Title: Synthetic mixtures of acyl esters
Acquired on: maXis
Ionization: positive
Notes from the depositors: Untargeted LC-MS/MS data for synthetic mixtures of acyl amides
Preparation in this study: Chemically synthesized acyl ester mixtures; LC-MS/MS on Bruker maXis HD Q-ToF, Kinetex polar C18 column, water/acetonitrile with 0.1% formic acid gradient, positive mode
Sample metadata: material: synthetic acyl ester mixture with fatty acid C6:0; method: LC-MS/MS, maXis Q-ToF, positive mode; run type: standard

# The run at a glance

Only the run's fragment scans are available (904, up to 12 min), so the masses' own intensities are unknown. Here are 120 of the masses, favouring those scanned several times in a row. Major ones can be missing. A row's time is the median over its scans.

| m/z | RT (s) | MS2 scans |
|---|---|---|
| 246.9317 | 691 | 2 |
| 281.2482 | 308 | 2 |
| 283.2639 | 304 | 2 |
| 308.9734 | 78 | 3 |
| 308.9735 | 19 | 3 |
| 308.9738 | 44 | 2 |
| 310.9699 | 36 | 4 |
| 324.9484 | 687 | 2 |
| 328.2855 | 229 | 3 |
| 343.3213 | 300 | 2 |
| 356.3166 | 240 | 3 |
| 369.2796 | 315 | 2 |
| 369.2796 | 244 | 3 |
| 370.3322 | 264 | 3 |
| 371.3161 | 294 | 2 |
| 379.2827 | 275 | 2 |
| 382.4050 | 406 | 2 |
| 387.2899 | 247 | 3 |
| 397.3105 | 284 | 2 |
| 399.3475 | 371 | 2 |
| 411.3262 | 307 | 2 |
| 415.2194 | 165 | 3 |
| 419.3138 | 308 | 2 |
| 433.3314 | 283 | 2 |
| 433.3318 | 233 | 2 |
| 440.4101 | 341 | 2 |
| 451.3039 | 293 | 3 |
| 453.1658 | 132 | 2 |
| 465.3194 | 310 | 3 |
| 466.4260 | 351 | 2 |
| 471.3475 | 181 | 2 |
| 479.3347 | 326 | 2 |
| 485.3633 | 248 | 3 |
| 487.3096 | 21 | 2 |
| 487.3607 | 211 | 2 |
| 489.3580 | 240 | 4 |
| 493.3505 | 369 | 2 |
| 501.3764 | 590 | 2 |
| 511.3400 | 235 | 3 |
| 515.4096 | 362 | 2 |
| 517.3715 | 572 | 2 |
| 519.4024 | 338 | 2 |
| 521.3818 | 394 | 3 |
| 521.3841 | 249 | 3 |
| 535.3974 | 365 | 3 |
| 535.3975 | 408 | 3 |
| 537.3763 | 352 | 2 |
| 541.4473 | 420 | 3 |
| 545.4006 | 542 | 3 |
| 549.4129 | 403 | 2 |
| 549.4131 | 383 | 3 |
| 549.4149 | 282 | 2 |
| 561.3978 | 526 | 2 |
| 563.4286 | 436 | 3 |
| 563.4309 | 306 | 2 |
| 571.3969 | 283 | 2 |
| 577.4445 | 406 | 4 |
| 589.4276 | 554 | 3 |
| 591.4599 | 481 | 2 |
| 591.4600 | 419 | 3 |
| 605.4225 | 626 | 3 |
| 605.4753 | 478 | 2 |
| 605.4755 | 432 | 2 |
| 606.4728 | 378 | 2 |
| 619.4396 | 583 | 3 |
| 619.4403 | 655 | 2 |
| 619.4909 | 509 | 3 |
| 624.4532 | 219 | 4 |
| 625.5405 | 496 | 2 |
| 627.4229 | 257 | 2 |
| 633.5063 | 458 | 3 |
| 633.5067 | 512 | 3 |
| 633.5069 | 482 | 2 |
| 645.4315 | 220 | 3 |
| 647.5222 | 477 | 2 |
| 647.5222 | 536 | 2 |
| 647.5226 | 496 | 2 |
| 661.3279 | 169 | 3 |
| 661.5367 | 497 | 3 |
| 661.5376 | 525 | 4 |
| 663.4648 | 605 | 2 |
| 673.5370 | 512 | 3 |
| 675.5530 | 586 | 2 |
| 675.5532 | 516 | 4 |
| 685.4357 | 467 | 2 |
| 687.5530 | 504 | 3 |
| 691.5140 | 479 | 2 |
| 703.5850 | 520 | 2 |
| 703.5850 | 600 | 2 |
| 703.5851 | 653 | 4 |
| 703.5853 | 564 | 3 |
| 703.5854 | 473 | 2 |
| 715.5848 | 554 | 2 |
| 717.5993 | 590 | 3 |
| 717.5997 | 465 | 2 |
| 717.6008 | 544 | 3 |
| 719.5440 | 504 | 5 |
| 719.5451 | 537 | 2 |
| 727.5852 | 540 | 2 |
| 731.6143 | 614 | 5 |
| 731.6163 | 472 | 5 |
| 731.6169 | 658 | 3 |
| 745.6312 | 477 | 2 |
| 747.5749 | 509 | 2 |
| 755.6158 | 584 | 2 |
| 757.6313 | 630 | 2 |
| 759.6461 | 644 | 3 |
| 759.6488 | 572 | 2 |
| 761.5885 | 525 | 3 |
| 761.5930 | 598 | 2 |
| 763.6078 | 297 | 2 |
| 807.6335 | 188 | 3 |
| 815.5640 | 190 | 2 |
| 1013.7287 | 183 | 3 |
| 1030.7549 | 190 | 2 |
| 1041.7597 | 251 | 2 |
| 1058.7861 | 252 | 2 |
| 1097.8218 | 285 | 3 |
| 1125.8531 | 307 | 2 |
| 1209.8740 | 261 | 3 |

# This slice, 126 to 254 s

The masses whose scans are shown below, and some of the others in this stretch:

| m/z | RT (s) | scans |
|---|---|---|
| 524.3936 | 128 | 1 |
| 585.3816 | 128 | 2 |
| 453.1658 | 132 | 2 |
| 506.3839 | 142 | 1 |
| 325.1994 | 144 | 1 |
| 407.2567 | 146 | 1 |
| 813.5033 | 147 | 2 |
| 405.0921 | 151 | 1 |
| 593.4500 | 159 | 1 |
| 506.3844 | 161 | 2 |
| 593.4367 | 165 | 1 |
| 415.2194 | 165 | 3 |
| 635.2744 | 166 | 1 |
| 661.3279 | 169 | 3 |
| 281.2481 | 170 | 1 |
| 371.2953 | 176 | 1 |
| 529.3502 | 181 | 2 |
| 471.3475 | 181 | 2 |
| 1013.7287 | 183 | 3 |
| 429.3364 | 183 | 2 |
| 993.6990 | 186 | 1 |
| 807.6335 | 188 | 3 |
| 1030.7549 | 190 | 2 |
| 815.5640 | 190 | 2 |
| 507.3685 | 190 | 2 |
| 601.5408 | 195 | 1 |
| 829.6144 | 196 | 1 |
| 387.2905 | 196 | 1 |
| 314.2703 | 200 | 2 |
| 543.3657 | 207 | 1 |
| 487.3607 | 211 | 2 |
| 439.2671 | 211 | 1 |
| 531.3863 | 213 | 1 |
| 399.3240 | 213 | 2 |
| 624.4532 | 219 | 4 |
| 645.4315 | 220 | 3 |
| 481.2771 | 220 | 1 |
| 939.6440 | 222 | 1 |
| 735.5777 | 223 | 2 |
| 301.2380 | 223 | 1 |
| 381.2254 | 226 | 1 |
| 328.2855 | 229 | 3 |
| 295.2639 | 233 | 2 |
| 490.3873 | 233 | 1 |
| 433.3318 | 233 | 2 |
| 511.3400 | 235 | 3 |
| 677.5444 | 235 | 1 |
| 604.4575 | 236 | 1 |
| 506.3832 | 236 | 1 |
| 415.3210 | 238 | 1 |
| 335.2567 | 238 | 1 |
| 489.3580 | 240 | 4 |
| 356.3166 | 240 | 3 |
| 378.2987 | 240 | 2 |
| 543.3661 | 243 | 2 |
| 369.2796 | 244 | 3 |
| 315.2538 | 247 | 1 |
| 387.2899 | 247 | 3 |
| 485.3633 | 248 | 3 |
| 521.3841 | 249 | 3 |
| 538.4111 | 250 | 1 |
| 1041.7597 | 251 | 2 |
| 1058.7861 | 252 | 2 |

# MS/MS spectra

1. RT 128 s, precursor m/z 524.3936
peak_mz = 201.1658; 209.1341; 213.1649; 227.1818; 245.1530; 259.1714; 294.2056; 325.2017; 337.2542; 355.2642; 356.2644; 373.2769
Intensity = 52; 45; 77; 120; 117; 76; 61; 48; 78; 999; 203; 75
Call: Ion formula probably C30H54NO6+. Much of the strong signal is not assigned to this ion.

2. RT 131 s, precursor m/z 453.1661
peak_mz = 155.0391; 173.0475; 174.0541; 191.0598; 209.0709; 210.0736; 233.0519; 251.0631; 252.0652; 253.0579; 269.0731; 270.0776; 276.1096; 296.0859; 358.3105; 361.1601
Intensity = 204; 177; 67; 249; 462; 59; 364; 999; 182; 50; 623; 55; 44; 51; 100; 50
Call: Candidate ion formulas, none certain: C19H30N2NaO7S+ 0.15. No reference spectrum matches.

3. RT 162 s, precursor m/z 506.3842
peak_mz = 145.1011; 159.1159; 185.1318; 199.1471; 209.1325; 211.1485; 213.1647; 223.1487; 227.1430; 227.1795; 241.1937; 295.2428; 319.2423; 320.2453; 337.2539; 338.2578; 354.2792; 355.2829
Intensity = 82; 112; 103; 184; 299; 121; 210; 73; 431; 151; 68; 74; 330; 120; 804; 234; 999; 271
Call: Composition C30H52NO5+; not identified further.

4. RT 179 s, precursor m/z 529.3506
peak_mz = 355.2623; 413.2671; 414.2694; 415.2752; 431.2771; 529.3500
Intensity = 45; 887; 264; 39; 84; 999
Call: [M+Na]+ of C30H50O6; a weak lead is CCCCCC(=O)OC1CCC2(C)C(C1)CC(O)C1C2CC(O)C2(C)C(C(C)CCC(=O)O)CCC12 or something close to it. Class: Steroids and steroid derivatives.
Ranked candidates for C30H50O6 [M+Na]+: CCCCCC(=O)OC1CCC2(C)C(C1)CC(O)C1C2CC(O)C2(C)C(C(C)CCC(=O)O)CCC12 (0.27); CCC(C)(C)C(=O)OC1CCC2(C)C(C1)CC(O)C1C2CC(O)C2(C)C(C(C)CCC(=O)O)CCC12 (0.22); something else (0.51)
Assigned peaks: 529.3500 C30H50NaO6+ precursor; 413.2671 C24H38NaO4+; 355.2623 C24H35O2+

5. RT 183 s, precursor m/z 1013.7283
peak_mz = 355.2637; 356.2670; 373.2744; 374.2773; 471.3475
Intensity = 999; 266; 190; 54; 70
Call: Ion C60H101O12+, likely [2M+H]+ of C30H50O6; structure open. Class: Steroids and steroid derivatives. This ion alone may not settle the call.
Assigned peaks: 471.3475 C30H47O4+; 373.2744 C24H37O3+; 355.2637 C24H35O2+

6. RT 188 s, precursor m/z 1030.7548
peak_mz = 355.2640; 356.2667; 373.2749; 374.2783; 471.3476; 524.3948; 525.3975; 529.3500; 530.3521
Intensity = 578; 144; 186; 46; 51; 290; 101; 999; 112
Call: Ion formula probably C60H104NO12+. This ion alone may not settle the call. Much of the strong signal is not assigned to this ion.

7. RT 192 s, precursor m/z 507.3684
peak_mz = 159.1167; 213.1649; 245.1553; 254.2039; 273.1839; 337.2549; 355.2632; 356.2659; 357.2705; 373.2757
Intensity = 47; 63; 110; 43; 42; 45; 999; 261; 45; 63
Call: Ion formula probably C30H51O6+. This ion alone may not settle the call. Much of the strong signal is not assigned to this ion.

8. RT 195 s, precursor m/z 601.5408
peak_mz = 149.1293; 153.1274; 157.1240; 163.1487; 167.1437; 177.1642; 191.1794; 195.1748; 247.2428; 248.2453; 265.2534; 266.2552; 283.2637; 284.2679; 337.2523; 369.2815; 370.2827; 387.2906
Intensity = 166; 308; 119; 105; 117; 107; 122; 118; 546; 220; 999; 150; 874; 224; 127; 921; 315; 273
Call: Ion formula probably C36H73O6+.

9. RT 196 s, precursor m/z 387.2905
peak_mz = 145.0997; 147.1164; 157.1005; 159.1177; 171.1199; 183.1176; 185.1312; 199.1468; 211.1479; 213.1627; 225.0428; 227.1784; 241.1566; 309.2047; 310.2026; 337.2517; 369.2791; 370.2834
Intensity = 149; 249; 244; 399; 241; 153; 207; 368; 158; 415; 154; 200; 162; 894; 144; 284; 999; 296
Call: Composition C25H39O3+; not identified further.

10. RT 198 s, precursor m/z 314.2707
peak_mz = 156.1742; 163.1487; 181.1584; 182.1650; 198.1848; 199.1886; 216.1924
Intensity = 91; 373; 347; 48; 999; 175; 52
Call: Ion formula probably C18H36NO3+.
Assigned peaks: 198.1848 C12H24NO+; 181.1584 C12H21O+; 163.1487 C12H19+; 156.1742 C10H22N+

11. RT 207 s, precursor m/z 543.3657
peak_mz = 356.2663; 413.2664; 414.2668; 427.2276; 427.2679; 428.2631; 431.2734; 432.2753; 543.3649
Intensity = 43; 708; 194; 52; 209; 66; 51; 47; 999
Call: Ion C31H52NaO6+, likely [M+Na]+ of C31H52O6; structure open. This ion alone may not settle the call.
Assigned peaks: 543.3649 C31H52NaO6+ precursor; 413.2664 C24H38NaO4+

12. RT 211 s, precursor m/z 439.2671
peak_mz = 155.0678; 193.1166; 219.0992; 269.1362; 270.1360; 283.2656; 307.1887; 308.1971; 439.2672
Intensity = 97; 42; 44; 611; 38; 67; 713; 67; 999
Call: Ion C22H40NaO7+, likely [M+Na]+ of C22H40O7; structure open.
Assigned peaks: 439.2672 C22H40NaO7+ precursor; 307.1887 C16H28NaO4+; 269.1362 C12H22NaO5+; 219.0992 C11H16NaO3+; 155.0678 C6H12NaO3+

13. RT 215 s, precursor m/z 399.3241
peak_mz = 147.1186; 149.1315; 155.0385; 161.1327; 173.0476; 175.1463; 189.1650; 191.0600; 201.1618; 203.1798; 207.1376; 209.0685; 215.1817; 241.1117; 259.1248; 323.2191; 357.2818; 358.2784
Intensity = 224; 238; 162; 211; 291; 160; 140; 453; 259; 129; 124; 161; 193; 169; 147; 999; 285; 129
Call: Ion formula probably C27H43O2+. This scan alone may not settle the call.

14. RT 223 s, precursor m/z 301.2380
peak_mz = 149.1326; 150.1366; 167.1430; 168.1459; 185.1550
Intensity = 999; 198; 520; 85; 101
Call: [M+H]+ of C17H32O4; probably 3-hexanoyloxyundecanoic acid, CCCCCCCCC(CC(=O)O)OC(=O)CCCCC or a near isomer. Class: Fatty Acyls.
Assigned peaks: 167.1430 C11H19O+; 149.1326 C11H17+

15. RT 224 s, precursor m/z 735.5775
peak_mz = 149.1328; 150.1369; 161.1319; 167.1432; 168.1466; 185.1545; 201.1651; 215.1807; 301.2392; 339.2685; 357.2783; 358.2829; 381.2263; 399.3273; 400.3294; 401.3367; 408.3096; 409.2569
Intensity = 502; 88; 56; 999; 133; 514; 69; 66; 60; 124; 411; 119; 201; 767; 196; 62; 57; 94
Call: Small ions: 167.1432 C11H19O+, 161.1319 C12H17+, 149.1328 C11H17+. Formula: undetermined. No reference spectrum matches.

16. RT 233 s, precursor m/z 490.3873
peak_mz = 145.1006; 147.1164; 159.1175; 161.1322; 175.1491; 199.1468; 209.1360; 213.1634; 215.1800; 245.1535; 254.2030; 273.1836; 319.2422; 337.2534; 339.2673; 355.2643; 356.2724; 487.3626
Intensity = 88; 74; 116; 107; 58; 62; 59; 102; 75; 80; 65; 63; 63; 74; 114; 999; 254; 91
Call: Small ions: 161.1322 C12H17+, 147.1164 C11H15+, 145.1006 C11H13+. Formula: undetermined. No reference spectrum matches.

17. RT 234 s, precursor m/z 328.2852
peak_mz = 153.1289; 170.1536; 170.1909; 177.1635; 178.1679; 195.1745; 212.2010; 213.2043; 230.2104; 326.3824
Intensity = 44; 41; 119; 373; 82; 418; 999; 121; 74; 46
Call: Ion C19H38NO3+, likely [M+H]+ of C19H37NO3; structure open.
Assigned peaks: 230.2104 C13H28NO2+; 212.2010 C13H26NO+; 195.1745 C13H23O+; 177.1635 C13H21+; 170.1909 C11H24N+; 170.1536 C10H20NO+

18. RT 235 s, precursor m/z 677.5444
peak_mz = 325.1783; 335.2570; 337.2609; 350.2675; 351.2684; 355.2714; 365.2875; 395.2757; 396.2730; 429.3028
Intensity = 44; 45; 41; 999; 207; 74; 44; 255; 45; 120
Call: Ion formula probably C38H74N2NaO6+. This ion alone may not settle the call.
Assigned peaks: 395.2757 C21H40NaO5+; 365.2875 C19H41O6+; 335.2570 C21H35O3+

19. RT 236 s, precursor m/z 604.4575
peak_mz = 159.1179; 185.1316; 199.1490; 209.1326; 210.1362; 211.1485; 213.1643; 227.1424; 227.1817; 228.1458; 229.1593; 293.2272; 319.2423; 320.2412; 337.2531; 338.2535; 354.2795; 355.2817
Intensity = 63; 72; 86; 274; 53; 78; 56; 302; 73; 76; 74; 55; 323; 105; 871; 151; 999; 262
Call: Ion formula probably C36H62NO6+.
Assigned peaks: 354.2795 C24H36NO+; 320.2412 C16H34NO5+; 319.2423 C24H31+; 293.2272 C22H29+; 229.1593 C16H21O+; 227.1424 C16H19O+; 213.1643 C16H21+; 211.1485 C16H19+; 209.1326 C16H17+; 185.1316 C14H17+

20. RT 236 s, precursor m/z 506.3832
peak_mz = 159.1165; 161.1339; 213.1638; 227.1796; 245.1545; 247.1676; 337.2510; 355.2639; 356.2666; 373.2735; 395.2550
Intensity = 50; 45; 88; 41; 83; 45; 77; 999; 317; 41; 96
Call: Ion formula probably C30H52NO5+. This ion alone may not settle the call. Much of the strong signal is not assigned to this ion.

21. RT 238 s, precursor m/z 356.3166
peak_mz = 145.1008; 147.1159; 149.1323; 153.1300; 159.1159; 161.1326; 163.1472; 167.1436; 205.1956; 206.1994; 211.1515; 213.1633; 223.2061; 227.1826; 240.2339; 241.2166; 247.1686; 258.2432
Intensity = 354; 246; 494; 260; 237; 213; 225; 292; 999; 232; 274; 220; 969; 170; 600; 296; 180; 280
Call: Ion formula probably C21H42NO3+. This scan alone may not settle the call.

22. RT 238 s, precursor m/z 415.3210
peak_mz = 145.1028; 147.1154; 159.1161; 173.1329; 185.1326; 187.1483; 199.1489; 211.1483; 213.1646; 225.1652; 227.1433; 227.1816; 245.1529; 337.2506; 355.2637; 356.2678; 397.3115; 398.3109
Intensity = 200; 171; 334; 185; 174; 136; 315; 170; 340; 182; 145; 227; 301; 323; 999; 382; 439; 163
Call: [M+H-2H2O]+ of C27H46O5; a weak lead is CC(C)OC(=O)CCC(C)C1CCC2C3C(O)CC4CC(O)CCC4(C)C3CC(O)C12C or something close to it. Class: Steroids and steroid derivatives.
Ranked candidates for C27H46O5 [M+H-2H2O]+: CC(C)OC(=O)CCC(C)C1CCC2C3C(O)CC4CC(O)CCC4(C)C3CC(O)C12C (0.39); CCCOC(=O)CCC(C)C1CCC2C3C(O)CC4CC(O)CCC4(C)C3CC(O)C12C (0.12); CC(C)OC1CCC2(C)C(C1)CC(O)C1C2CC(O)C2(C)C(C(C)CCC(=O)O)CCC12 (0.06); something else (0.43)
Assigned peaks: 355.2637 C24H35O2+; 337.2506 C24H33O+; 245.1529 C16H21O2+; 227.1433 C16H19O+; 211.1483 C16H19+; 187.1483 C14H19+; 185.1326 C14H17+; 173.1329 C13H17+; 159.1161 C12H15+

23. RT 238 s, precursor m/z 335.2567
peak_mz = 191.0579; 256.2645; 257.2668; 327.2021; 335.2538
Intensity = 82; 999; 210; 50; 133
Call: Ion formula probably C19H36NaO3+. This ion alone may not settle the call. Much of the strong signal is not assigned to this ion.

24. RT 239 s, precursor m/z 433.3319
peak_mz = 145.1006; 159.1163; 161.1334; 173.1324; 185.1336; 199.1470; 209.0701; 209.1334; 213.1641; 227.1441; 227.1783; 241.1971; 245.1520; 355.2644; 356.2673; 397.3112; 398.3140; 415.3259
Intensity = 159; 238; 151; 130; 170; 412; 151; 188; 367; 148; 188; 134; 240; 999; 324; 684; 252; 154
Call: Appears at about the same time as scan 22, and the two masses fit one molecule, C27H46O5, as [M+H-2H2O]+ there and [M+H-H2O]+ here. That would make the ion C27H45O4+.
Ranked candidates for C27H46O5 [M+H-H2O]+: CC(C)OC(=O)CCC(C)C1CCC2C3C(O)CC4CC(O)CCC4(C)C3CC(O)C12C (0.39); CCCOC(=O)CCC(C)C1CCC2C3C(O)CC4CC(O)CCC4(C)C3CC(O)C12C (0.12); CC(C)OC1CC2CC(O)CCC2(C)C2CC(O)C3(C)C(C(C)CCC(=O)O)CCC3C12 (0.04); CC(C)OC1CCC2(C)C(C1)CC(O)C1C2CC(O)C2(C)C(C(C)CCC(=O)O)CCC12 (0.04); something else (0.41)
Assigned peaks: 397.3112 C27H41O2+; 245.1520 C16H21O2+; 227.1783 C17H23+; 213.1641 C16H21+; 199.1470 C15H19+; 173.1324 C13H17+; 159.1163 C12H15+; 145.1006 C11H13+

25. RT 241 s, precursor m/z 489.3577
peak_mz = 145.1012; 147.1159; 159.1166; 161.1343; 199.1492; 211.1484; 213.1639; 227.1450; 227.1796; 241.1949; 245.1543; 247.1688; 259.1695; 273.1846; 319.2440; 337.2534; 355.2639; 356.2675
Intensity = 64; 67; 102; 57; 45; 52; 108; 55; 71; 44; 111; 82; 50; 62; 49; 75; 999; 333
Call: [M+H-H2O]+ of C30H50O6; a weak lead is CCCCCC(=O)OC1CCC2(C)C(C1)CC(O)C1C2CC(O)C2(C)C(C(C)CCC(=O)O)CCC12 or something close to it. Class: Steroids and steroid derivatives.
Ranked candidates for C30H50O6 [M+H-H2O]+: CCCCCC(=O)OC1CCC2(C)C(C1)CC(O)C1C2CC(O)C2(C)C(C(C)CCC(=O)O)CCC12 (0.07); CCC(C)(C)C(=O)OC1CCC2(C)C(C1)CC(O)C1C2CC(O)C2(C)C(C(C)CCC(=O)O)CCC12 (0.06); something else (0.87)
Assigned peaks: 355.2639 C24H35O2+; 273.1846 C18H25O2+; 259.1695 C17H23O2+; 247.1688 C16H23O2+; 245.1543 C16H21O2+; 241.1949 C18H25+; 227.1796 C17H23+; 213.1639 C16H21+; 211.1484 C16H19+; 159.1166 C12H15+; 147.1159 C11H15+; 145.1012 C11H13+

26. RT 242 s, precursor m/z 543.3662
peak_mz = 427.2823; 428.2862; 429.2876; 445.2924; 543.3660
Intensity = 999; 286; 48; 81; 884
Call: Ion C31H52NaO6+, likely [M+Na]+ of C31H52O6; structure open. Class: Steroids and steroid derivatives.
Ranked candidates for C31H52O6 [M+Na]+: CCC(C)(C)C(=O)OC1CCC2(C)C(C1)CC(O)C1C2CC(O)C2(C)C(C(C)CCC(=O)OC)CCC12 (0.21); something else (0.79)
Assigned peaks: 543.3660 C31H52NaO6+ precursor; 427.2823 C25H40NaO4+

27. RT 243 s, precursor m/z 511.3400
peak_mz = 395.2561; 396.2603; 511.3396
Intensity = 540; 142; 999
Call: Ion C30H48NaO5+, likely [M+Na]+ of C30H48O5; structure open.
Ranked candidates for C30H48O5 [M+Na]+: CCCC(C)=CC1CC2C=CC(C)C(CCC3CC(O)CC(=O)O3)C2C(OC(=O)C(C)(C)CC)C1 (0.22); CCCCC=CC1CC2C=CC(C)C(CCC3CC(O)CC(=O)O3)C2C(OC(=O)C(C)(C)CC)C1 (0.04); CCC(C)(C)C(=O)OC1CCC2(C)C(CCC3C2CC(=O)C2(C)C(C(C)CCC(=O)O)CCC32)C1 (in silico) (0.03); something else (0.71)
Assigned peaks: 511.3396 C30H48NaO5+ precursor; 395.2561 C24H36NaO3+

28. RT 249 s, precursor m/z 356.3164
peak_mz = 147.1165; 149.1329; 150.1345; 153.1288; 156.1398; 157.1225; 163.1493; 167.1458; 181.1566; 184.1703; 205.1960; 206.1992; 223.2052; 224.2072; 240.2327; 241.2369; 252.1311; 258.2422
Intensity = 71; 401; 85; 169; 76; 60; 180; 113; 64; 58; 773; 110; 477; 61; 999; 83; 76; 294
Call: Ion formula probably C21H42NO3+. This scan alone may not settle the call.
Assigned peaks: 258.2422 C15H32NO2+; 240.2327 C15H30NO+; 223.2052 C15H27O+; 157.1225 C9H17O2+; 149.1329 C11H17+; 147.1165 C11H15+

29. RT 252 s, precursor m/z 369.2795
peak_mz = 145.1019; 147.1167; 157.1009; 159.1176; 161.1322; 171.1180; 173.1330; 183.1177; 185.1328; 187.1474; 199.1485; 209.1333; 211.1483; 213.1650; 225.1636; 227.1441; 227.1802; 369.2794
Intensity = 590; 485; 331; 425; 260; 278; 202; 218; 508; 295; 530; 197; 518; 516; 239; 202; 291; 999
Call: Ion C25H37O2+, likely [M+H-2H2O]+ of C25H40O4; structure open. Class: Steroids and steroid derivatives.
Assigned peaks: 369.2794 C25H37O2+ precursor; 225.1636 C17H21+; 211.1483 C16H19+; 199.1485 C15H19+; 187.1474 C14H19+; 185.1328 C14H17+; 173.1330 C13H17+; 161.1322 C12H17+; 157.1009 C12H13+; 147.1167 C11H15+; 145.1019 C11H13+

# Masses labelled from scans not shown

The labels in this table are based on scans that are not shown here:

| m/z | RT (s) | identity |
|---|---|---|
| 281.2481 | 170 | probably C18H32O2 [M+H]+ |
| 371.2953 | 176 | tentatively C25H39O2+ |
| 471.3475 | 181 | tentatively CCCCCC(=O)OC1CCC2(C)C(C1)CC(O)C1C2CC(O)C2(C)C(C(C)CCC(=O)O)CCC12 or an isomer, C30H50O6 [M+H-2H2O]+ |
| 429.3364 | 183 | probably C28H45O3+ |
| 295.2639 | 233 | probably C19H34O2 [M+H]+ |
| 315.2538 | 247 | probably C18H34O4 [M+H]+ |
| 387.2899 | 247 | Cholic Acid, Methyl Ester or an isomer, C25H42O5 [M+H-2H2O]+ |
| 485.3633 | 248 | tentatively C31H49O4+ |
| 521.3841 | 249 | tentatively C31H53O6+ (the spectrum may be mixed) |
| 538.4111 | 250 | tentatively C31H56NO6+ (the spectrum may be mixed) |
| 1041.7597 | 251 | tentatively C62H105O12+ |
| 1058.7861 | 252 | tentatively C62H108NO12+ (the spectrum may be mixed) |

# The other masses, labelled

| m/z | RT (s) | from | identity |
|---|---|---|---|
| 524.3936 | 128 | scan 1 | tentatively C30H54NO6+ (the spectrum may be mixed) |
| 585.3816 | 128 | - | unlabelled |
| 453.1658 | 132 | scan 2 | unlabelled |
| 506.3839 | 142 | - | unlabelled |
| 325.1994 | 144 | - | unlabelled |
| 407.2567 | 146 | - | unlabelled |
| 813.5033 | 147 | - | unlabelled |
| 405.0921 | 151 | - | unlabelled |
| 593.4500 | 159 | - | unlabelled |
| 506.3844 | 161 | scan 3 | probably C30H52NO5+ |
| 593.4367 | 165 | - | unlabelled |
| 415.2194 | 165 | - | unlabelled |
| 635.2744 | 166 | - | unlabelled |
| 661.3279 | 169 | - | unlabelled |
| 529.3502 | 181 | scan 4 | tentatively CCCCCC(=O)OC1CCC2(C)C(C1)CC(O)C1C2CC(O)C2(C)C(C(C)CCC(=O)O)CCC12 or an isomer, C30H50O6 [M+Na]+ |
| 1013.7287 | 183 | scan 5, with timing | probably [2M+H]+ of the molecule that gives 471.3475 (C30H50O6) |
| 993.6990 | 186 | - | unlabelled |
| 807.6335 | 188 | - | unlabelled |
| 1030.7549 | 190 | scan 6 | tentatively C60H104NO12+ (the spectrum may be mixed) |
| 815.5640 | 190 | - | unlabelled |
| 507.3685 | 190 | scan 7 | tentatively C30H51O6+ (the spectrum may be mixed) |
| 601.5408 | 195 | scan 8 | tentatively C36H73O6+ |
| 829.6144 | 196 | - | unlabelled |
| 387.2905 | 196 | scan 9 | probably C25H39O3+ |
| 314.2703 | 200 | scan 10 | tentatively C18H36NO3+ |
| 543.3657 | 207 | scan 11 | probably C31H52O6 [M+Na]+ |
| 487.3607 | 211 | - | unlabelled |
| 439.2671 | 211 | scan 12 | probably C22H40O7 [M+Na]+ |
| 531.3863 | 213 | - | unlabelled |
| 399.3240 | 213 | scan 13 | tentatively C27H43O2+ |
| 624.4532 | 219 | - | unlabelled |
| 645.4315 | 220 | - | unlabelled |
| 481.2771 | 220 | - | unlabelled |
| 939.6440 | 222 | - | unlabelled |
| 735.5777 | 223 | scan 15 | unlabelled |
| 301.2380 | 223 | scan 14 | likely 3-hexanoyloxyundecanoic acid or an isomer, C17H32O4 [M+H]+ |
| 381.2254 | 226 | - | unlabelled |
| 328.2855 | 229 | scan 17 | probably C19H37NO3 [M+H]+ |
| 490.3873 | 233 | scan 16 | unlabelled |
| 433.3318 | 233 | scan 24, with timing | probably [M+H-H2O]+ of the molecule that gives 415.3210 (C27H46O5) |
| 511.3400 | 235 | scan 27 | probably C30H48O5 [M+Na]+ |
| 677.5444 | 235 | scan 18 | tentatively C38H74N2NaO6+ |
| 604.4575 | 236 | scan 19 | tentatively C36H62NO6+ |
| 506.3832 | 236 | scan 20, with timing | probably [M+NH4]+ of the molecule that gives 511.3400 (C30H48O5) |
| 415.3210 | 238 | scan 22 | tentatively CC(C)OC(=O)CCC(C)C1CCC2C3C(O)CC4CC(O)CCC4(C)C3CC(O)C12C or an isomer, C27H46O5 [M+H-2H2O]+ |
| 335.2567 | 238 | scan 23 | tentatively C19H36NaO3+ (the spectrum may be mixed) |
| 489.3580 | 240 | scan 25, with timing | tentatively CCCCCC(=O)OC1CCC2(C)C(C1)CC(O)C1C2CC(O)C2(C)C(C(C)CCC(=O)O)CCC12 or an isomer, C30H50O6 [M+H-H2O]+, though it may just be [M+H]+ of the molecule that gives 511.3400 (C30H48O5) |
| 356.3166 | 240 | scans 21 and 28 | tentatively C21H42NO3+ |
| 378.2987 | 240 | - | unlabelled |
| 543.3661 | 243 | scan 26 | probably C31H52O6 [M+Na]+ |
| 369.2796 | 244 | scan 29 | probably C25H40O4 [M+H-2H2O]+ |

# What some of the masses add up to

- At 181 s, 2 masses probably come from one molecule, tentatively CCCCCC(=O)OC1CCC2(C)C(C1)CC(O)C1C2CC(O)C2(C)C(C(C)CCC(=O)O)CCC12 or an isomer (C30H50O6): 471.3475 [M+H-2H2O]+ and 1013.7287 [2M+H]+.
- At 235 s, 2 masses probably come from one molecule, C30H48O5: 511.3400 [M+Na]+ and 506.3832 [M+NH4]+.
- At 238 s, 2 masses probably come from one molecule, tentatively CC(C)OC(=O)CCC(C)C1CCC2C3C(O)CC4CC(O)CCC4(C)C3CC(O)C12C or an isomer (C27H46O5): 415.3210 [M+H-2H2O]+ and 433.3318 [M+H-H2O]+.